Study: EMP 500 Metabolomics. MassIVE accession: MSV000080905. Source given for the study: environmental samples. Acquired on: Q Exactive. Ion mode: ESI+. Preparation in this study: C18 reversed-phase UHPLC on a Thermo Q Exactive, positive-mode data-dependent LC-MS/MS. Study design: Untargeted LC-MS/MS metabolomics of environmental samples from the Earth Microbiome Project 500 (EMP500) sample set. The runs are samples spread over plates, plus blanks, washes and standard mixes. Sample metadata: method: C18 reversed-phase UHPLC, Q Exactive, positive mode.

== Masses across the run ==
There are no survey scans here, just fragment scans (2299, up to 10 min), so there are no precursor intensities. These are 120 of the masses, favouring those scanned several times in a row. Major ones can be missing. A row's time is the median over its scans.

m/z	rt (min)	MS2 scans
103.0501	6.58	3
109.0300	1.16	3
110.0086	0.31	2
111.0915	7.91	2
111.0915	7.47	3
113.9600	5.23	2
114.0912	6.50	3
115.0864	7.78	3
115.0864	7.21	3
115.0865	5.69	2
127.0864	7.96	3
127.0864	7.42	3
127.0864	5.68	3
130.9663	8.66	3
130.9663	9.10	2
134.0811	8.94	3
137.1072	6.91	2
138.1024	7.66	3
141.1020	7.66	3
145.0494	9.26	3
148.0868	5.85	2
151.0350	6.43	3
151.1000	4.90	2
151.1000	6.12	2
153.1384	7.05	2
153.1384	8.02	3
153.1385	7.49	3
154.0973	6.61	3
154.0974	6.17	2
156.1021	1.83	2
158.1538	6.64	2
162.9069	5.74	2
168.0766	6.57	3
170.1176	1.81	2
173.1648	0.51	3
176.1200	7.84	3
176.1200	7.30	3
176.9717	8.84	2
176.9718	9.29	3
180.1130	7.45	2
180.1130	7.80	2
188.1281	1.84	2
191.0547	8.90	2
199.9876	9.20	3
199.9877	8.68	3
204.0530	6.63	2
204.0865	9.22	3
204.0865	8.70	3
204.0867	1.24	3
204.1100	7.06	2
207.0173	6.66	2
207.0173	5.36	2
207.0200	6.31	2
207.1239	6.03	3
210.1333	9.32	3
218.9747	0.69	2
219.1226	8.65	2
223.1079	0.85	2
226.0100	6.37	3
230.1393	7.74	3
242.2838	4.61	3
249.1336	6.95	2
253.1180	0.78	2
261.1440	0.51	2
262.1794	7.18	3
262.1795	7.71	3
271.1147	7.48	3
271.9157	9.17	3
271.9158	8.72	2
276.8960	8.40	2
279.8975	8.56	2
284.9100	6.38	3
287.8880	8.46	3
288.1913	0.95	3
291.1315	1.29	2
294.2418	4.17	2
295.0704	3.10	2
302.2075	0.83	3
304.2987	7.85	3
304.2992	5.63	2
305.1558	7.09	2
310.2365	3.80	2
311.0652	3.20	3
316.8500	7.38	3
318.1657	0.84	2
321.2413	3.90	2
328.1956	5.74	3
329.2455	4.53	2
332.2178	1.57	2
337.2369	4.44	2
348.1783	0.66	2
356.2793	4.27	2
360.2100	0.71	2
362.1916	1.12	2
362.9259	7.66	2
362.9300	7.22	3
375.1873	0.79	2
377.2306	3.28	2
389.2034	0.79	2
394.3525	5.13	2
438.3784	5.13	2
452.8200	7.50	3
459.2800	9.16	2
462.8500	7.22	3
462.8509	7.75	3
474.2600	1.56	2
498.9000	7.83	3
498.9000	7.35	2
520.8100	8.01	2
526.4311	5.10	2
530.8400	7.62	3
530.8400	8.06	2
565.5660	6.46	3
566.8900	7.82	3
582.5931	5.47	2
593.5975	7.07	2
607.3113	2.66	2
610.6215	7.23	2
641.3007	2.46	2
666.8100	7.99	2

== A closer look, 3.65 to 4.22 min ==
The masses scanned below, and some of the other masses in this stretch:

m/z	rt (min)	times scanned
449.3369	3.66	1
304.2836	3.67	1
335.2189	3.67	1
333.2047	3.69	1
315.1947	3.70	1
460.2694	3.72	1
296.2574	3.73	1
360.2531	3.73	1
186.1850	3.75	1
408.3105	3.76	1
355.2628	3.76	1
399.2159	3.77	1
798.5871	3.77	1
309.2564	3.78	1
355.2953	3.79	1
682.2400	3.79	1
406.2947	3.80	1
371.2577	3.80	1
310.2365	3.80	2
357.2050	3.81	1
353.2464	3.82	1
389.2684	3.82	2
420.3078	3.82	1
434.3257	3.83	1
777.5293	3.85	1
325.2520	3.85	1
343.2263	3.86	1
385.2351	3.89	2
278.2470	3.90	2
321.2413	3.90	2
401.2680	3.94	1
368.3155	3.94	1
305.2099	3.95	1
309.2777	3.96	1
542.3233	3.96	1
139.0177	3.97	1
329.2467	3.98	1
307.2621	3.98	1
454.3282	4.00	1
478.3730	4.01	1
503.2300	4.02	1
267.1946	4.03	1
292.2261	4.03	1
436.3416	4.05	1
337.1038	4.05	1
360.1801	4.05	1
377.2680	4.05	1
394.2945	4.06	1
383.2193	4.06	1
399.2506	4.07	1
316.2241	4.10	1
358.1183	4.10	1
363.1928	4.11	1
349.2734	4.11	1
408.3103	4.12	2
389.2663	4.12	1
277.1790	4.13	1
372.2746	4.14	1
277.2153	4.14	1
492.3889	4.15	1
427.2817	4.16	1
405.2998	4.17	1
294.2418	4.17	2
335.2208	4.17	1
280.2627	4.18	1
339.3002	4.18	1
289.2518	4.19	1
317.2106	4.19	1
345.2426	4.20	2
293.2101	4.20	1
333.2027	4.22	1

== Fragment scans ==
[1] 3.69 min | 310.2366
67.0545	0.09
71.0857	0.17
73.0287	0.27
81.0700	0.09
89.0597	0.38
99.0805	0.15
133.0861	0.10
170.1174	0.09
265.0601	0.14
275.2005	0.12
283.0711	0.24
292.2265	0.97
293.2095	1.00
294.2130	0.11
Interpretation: Ion formula probably C18H32NO3+. This scan alone may not settle the call. (p = 0.90)

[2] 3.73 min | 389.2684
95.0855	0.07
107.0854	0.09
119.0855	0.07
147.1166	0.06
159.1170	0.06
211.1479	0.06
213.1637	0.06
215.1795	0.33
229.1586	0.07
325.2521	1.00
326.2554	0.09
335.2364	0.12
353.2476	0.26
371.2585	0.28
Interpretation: Composition C24H37O4+; not identified further. (p = 1.00) Class: Steroids and steroid derivatives.

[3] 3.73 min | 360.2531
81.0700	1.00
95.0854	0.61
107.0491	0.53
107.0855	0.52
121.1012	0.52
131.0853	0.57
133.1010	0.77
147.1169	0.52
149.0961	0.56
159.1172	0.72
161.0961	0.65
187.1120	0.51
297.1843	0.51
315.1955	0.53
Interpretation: Composition C22H34NO3+; not identified further. (p = 0.99)

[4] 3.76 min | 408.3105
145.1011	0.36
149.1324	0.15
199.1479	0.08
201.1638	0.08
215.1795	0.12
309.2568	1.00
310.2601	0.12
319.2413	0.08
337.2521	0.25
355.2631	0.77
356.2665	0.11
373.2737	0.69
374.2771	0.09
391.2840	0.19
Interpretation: Fragments: 373.2737 C24H37O3+, 355.2631 C24H35O2+, 309.2568 C23H33+. C24H38O4, [M+NH4]+: 12-Ketolithocholic acid or an isomer (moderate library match). CC(CCC(=O)O)C1CCC2C3CCC4CC(O)CCC4(C)C3CC(=O)C12C. Class: Lipids and lipid-like molecules > Steroids and steroid derivatives.

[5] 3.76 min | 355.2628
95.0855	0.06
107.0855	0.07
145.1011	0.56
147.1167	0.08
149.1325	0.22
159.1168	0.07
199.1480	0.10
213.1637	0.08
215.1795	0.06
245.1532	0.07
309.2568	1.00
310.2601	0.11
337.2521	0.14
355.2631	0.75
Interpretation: Elutes with scan 4, and together they fit one molecule, C24H38O4, as [M+NH4]+ there and [M+H-2H2O]+ here. So this ion is probably C24H35O2+.

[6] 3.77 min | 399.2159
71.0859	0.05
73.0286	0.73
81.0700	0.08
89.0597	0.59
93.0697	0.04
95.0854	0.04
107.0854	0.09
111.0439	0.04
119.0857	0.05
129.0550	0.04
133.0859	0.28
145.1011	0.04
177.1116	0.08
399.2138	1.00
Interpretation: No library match. Ranked ion formulas (unconfirmed): C24H31O5+, score 0.87. Small ions: 133.0859 C6H13O3+, 107.0854 C8H11+, 89.0597 C4H9O2+, 81.0700 C6H9+, 73.0286 C3H5O2+.

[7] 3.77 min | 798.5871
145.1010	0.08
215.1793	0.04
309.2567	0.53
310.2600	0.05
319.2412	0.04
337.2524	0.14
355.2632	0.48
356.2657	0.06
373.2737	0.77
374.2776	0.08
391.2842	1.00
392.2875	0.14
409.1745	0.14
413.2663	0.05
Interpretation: Elutes with scan 4, and together they fit one molecule, C24H38O4, as [M+NH4]+ there and [2M+NH4]+ here. Likely 12-Ketolithocholic acid, CC(CCC(=O)O)C1CCC2C3CCC4CC(O)CCC4(C)C3CC(=O)C12C or a close isomer (C24H38O4, [2M+NH4]+). Another ion of the same compound would help confirm this. (p = 0.77)

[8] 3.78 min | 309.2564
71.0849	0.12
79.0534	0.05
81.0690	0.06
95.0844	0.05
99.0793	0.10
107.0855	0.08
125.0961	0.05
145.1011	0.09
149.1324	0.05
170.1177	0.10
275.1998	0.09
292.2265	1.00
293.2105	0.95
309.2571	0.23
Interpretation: Ion formula probably C23H33+. Possibly formed in the source.

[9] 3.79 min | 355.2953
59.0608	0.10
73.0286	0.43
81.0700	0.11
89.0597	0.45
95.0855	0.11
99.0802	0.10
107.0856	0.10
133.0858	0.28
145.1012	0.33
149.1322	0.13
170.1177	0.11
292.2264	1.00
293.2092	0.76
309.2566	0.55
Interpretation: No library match. No confident formula. Small ions: 149.1322 C11H17+, 145.1012 C11H13+, 89.0597 C4H9O2+, 81.0700 C6H9+, 73.0286 C3H5O2+.

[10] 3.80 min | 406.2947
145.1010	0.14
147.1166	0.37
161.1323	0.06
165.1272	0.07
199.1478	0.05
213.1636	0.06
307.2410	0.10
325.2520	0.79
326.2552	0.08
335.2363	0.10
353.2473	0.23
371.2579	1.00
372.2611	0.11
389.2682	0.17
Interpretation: Composition C24H40NO4+; not identified further. (p = 1.00)

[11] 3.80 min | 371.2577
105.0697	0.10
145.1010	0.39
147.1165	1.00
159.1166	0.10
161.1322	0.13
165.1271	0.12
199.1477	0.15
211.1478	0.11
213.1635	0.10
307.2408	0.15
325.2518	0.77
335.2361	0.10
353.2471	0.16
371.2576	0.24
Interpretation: Composition C24H35O3+; not identified further. (p = 1.00) Class: Steroids and steroid derivatives.

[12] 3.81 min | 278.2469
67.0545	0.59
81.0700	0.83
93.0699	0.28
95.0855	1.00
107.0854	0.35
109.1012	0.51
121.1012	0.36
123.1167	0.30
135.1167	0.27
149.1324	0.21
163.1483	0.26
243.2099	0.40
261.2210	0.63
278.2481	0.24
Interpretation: Composition C18H32NO+; not identified further. (p = 0.98)

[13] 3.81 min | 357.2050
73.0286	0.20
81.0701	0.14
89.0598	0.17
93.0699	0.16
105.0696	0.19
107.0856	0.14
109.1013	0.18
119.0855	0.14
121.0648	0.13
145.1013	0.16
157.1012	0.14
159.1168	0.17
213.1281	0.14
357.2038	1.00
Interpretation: Fragments: 105.0696 C8H9+, 73.0286 C3H5O2+. Composition C22H29O4+; not identified further. (p = 0.93)

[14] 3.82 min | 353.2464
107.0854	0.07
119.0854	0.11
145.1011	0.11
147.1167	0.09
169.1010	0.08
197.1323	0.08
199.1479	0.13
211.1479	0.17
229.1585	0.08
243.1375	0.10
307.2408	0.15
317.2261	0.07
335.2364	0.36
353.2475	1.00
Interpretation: Composition C24H33O2+; not identified further. (p = 1.00) Class: Steroids and steroid derivatives.

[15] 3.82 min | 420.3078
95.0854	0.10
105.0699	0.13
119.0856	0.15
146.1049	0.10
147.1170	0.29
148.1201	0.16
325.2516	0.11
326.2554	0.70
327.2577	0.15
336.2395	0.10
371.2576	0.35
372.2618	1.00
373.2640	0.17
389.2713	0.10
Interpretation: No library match. No confident formula. Small ions: 147.1170 C11H15+, 119.0856 C9H11+, 105.0699 C8H9+, 95.0854 C7H11+.

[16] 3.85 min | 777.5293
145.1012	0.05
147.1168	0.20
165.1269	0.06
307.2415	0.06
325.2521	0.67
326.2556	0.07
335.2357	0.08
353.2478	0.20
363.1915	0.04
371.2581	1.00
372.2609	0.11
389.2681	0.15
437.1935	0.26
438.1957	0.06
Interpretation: Ion formula probably C48H73O8+. This scan alone may not settle the call. (p = 0.88)

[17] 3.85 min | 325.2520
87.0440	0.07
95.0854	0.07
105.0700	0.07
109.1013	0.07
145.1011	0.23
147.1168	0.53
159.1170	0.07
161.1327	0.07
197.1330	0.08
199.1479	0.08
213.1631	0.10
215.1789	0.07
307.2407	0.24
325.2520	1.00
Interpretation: Composition C23H33O+; not identified further. (p = 0.99)

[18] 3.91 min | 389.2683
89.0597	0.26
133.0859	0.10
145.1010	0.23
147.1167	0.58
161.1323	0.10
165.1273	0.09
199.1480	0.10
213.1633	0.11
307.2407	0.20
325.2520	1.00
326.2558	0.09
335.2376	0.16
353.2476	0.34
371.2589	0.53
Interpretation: Composition C24H37O4+; not identified further. (p = 1.00) Class: Steroids and steroid derivatives.

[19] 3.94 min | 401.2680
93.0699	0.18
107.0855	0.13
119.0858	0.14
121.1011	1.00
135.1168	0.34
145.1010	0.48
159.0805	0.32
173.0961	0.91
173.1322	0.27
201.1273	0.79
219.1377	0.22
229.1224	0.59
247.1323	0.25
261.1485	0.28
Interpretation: Composition C25H37O4+; not identified further. (p = 1.00) Class: Prenol lipids.

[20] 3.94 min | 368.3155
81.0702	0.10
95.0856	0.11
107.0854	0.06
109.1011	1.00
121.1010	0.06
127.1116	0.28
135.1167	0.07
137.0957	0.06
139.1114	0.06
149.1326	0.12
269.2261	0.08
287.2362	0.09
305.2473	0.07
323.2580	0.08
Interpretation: Assigned product ions: 149.1326 C11H17+, 127.1116 C8H15O+, 109.1011 C8H13+, 95.0856 C7H11+. C22H42NO3+; most likely C22H38O3 as [M+NH4]+. No structure assigned. (p = 0.96)

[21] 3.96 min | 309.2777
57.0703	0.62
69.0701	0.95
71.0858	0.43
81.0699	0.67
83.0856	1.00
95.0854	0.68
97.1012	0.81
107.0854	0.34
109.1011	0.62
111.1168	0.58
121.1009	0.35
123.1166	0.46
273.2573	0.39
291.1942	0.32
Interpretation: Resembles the [M+H]+ spectrum of FA 18:2 (m/z 281.2475); the precursor differs by +C2H4. So [M+H]+ of C20H36O2. Suggests C2H4 more (chain two carbons longer, or two methyls). The formula is firmer than the structure.

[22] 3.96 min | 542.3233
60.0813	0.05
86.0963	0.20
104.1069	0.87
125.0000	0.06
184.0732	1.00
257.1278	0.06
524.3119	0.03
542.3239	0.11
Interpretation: Fragments are those of a lysophosphatidylcholine. Mass fits LPC 20:5, C28H48NO7P, as [M+H]+.

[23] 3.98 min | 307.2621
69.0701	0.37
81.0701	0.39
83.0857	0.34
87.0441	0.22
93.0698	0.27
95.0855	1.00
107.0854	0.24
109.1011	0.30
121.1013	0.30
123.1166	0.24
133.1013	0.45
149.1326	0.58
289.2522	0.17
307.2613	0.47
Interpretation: C20H35O2+; most likely C20H34O2 as [M+H]+. No structure assigned. (p = 0.82)

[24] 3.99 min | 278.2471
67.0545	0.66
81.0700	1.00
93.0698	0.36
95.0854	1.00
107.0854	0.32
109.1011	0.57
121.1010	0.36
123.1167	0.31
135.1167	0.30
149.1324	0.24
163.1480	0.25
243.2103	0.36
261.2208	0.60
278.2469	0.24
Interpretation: Composition C18H32NO+; not identified further. (p = 0.98) Class: Fatty Acyls.

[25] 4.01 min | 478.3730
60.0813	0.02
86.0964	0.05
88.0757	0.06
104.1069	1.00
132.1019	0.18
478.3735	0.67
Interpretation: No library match. Ranked ion formulas (unconfirmed): C25H52NO7+, score 0.84. Small ions: 132.1019 C6H14NO2+, 104.1069 C5H14NO+, 88.0757 C4H10NO+.

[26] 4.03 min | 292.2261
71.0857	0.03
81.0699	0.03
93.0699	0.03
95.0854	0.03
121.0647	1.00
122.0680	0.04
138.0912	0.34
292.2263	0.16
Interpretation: Peaks explained: 138.0912 C8H12NO+, 121.0647 C8H9O+. [M+H]+, C18H29NO2, CCCCCCCCCC(=O)NCCc1ccc(O)cc1, N-[2-(4-hydroxyphenyl)ethyl]decanamide [level 2] Stereochemistry is not determined. Belongs to Phenols.

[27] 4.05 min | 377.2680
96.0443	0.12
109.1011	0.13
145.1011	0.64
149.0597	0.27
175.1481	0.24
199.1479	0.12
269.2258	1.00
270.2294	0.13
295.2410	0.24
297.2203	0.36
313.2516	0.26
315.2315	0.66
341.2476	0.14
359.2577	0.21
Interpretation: Assigned product ions: 315.2315 C21H31O2+, 313.2516 C22H33O+, 297.2203 C21H29O+, 269.2258 C20H29+, 149.0597 C9H9O2+, 145.1011 C11H13+. Composition C23H37O4+; not identified further. (p = 0.99)

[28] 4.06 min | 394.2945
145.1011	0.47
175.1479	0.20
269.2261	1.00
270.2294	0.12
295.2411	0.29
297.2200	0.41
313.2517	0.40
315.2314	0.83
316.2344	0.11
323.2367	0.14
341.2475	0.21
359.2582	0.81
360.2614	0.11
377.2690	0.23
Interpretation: Fragments: 359.2582 C23H35O3+, 315.2314 C21H31O2+, 269.2261 C20H29+. Ion formula probably C23H40NO4+. (p = 0.84)

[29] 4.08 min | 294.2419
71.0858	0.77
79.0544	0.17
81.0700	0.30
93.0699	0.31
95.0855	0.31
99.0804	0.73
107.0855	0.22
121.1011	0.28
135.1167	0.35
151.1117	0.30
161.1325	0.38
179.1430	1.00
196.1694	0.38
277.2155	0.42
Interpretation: Assigned product ions: 179.1430 C12H19O+, 99.0804 C6H11O+, 71.0858 C5H11+. Composition C18H32NO2+; not identified further. (p = 0.99)

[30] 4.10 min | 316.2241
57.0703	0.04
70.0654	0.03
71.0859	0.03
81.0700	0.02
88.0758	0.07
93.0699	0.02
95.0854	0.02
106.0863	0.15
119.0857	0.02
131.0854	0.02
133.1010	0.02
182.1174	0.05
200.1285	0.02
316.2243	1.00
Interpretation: Composition C18H31NNaO2+; not identified further. Another ion of the same compound would help confirm this. (p = 0.96)

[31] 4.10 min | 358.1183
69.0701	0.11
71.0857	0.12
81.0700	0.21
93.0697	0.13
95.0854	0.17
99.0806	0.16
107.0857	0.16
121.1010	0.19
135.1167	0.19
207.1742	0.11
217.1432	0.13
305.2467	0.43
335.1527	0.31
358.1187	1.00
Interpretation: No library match. No confident formula. Small ions: 135.1167 C10H15+, 121.1010 C9H13+, 107.0857 C8H11+, 95.0854 C7H11+, 81.0700 C6H9+.

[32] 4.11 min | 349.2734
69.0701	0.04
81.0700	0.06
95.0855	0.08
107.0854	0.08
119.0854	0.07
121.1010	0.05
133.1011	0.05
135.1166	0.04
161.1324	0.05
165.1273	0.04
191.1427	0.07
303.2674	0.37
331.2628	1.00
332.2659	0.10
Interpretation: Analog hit: FA 18:2;O3 | [M+H-2H2O]+ | delta +56.0626 | +C4H8. Ion formula C22H37O3+. Treat the relationship as a lead only.

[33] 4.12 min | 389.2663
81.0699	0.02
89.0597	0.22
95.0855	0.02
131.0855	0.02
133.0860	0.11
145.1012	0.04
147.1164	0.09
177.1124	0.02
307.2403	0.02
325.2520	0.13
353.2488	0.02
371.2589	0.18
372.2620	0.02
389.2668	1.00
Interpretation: Assigned product ions: 371.2589 C24H35O3+, 325.2520 C23H33O+, 147.1164 C11H15+. C24H37O4+; most likely C24H36O4 as [M+H]+. No structure assigned. (p = 0.92). Class: Steroids and steroid derivatives.
Ranked candidates for C24H36O4 [M+H]+: 3,12-Diketocholanic acid, CC(CCC(=O)O)C1CCC2C3CCC4CC(=O)CCC4(C)C3CC(=O)C12C, p=0.33 | CC(CCC(=O)O)C1CCC2C3CCC4CCCC(=O)C4(C)C3CC(=O)C12C, p=0.06 | 3beta-Hydroxy-19-oxochol-5-en-24-oic Acid, CC(CCC(=O)O)C1CCC2C3CC=C4CC(O)CCC4(C=O)C3CCC12C, p=0.05 | not listed, p=0.56

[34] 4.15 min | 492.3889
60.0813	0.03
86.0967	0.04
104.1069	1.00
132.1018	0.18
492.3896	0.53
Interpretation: Level 4: C26H54NO7+.

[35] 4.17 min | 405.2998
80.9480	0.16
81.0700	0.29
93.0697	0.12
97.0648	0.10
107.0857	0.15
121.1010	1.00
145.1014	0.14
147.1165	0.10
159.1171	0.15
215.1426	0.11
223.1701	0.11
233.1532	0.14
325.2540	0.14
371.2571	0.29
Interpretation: Peaks explained: 371.2571 C24H35O3+, 121.1010 C9H13+, 107.0857 C8H11+, 81.0700 C6H9+. C25H41O4+; most likely C25H40O4 as [M+H]+. No structure assigned. (p = 0.71)

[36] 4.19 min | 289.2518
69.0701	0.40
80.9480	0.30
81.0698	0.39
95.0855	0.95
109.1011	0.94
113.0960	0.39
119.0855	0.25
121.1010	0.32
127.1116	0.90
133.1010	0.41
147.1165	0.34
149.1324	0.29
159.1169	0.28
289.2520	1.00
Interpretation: Composition C20H33O+; not identified further. (p = 1.00)

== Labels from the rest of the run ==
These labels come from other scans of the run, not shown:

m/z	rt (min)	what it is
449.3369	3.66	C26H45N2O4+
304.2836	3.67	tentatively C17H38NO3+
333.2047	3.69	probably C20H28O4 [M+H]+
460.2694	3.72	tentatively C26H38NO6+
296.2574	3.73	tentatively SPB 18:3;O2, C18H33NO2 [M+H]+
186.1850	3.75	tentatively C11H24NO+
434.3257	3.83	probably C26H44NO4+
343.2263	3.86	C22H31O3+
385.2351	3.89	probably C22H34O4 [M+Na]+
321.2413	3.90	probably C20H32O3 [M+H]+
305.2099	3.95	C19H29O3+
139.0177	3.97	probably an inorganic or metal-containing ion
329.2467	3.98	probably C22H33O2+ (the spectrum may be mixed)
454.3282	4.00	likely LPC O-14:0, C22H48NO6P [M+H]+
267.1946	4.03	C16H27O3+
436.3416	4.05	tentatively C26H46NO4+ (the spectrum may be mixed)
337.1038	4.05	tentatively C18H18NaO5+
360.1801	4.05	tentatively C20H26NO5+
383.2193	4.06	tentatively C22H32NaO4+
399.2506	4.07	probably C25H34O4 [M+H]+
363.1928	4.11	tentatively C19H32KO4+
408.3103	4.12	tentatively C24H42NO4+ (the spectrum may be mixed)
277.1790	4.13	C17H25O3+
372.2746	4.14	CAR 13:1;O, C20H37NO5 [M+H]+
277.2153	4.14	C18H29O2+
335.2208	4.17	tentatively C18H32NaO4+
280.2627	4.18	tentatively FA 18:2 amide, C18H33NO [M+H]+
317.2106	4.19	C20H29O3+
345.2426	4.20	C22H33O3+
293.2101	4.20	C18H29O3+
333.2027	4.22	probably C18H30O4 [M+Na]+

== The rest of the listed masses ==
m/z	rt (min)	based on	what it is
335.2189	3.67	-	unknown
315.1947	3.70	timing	probably [M+H-H2O]+ of the molecule that gives 333.2047 (C20H28O4)
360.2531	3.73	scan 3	C22H34NO3+
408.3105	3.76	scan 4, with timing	probably [M+NH4]+ of the molecule that gives 798.5871 (likely 12-Ketolithocholic acid or an isomer)
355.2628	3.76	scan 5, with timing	probably [M+H-2H2O]+ of the molecule that gives 798.5871 (likely 12-Ketolithocholic acid or an isomer)
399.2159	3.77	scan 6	unknown
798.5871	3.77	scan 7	likely 12-Ketolithocholic acid or an isomer, C24H38O4 [2M+NH4]+
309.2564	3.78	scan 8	tentatively C23H33+
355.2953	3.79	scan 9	unknown
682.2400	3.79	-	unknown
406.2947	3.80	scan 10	C24H40NO4+
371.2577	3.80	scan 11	C24H35O3+
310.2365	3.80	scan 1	tentatively C18H32NO3+
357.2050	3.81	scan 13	C22H29O4+
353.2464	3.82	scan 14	C24H33O2+
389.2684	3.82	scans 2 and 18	C24H37O4+
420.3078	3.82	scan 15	unknown
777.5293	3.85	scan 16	tentatively C48H73O8+
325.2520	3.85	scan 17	C23H33O+
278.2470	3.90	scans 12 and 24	C18H32NO+
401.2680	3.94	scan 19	C25H37O4+
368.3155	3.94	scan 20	probably C22H38O3 [M+NH4]+
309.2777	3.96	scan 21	probably C20H36O2 [M+H]+
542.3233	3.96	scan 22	LPC 20:5, C28H48NO7P [M+H]+
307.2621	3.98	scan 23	probably C20H34O2 [M+H]+
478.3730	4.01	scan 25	unknown
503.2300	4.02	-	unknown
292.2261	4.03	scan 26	putatively N-[2-(4-hydroxyphenyl)ethyl]decanamide, C18H29NO2 [M+H]+
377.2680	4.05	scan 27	C23H37O4+
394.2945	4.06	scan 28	tentatively C23H40NO4+
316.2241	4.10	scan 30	probably C18H31NNaO2+
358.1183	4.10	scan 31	unknown
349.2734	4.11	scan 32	C22H37O3+
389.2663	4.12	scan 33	probably C24H36O4 [M+H]+
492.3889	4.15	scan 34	C26H54NO7+
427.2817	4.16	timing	probably [M+Na]+ of the molecule that gives 405.2998 (C25H40O4)
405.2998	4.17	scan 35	probably C25H40O4 [M+H]+
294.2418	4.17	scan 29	C18H32NO2+
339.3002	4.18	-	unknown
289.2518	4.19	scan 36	C20H33O+

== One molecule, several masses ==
- At 3.69 min, 2 masses probably come from one molecule, C20H28O4: 333.2047 [M+H]+ and 315.1947 [M+H-H2O]+.
- At 3.77 min, 3 masses probably come from one molecule, likely 12-Ketolithocholic acid or an isomer (C24H38O4): 798.5871 [2M+NH4]+, 408.3105 [M+NH4]+ and 355.2628 [M+H-2H2O]+.
- At 4.17 min, 2 masses probably come from one molecule, C25H40O4: 405.2998 [M+H]+ and 427.2817 [M+Na]+.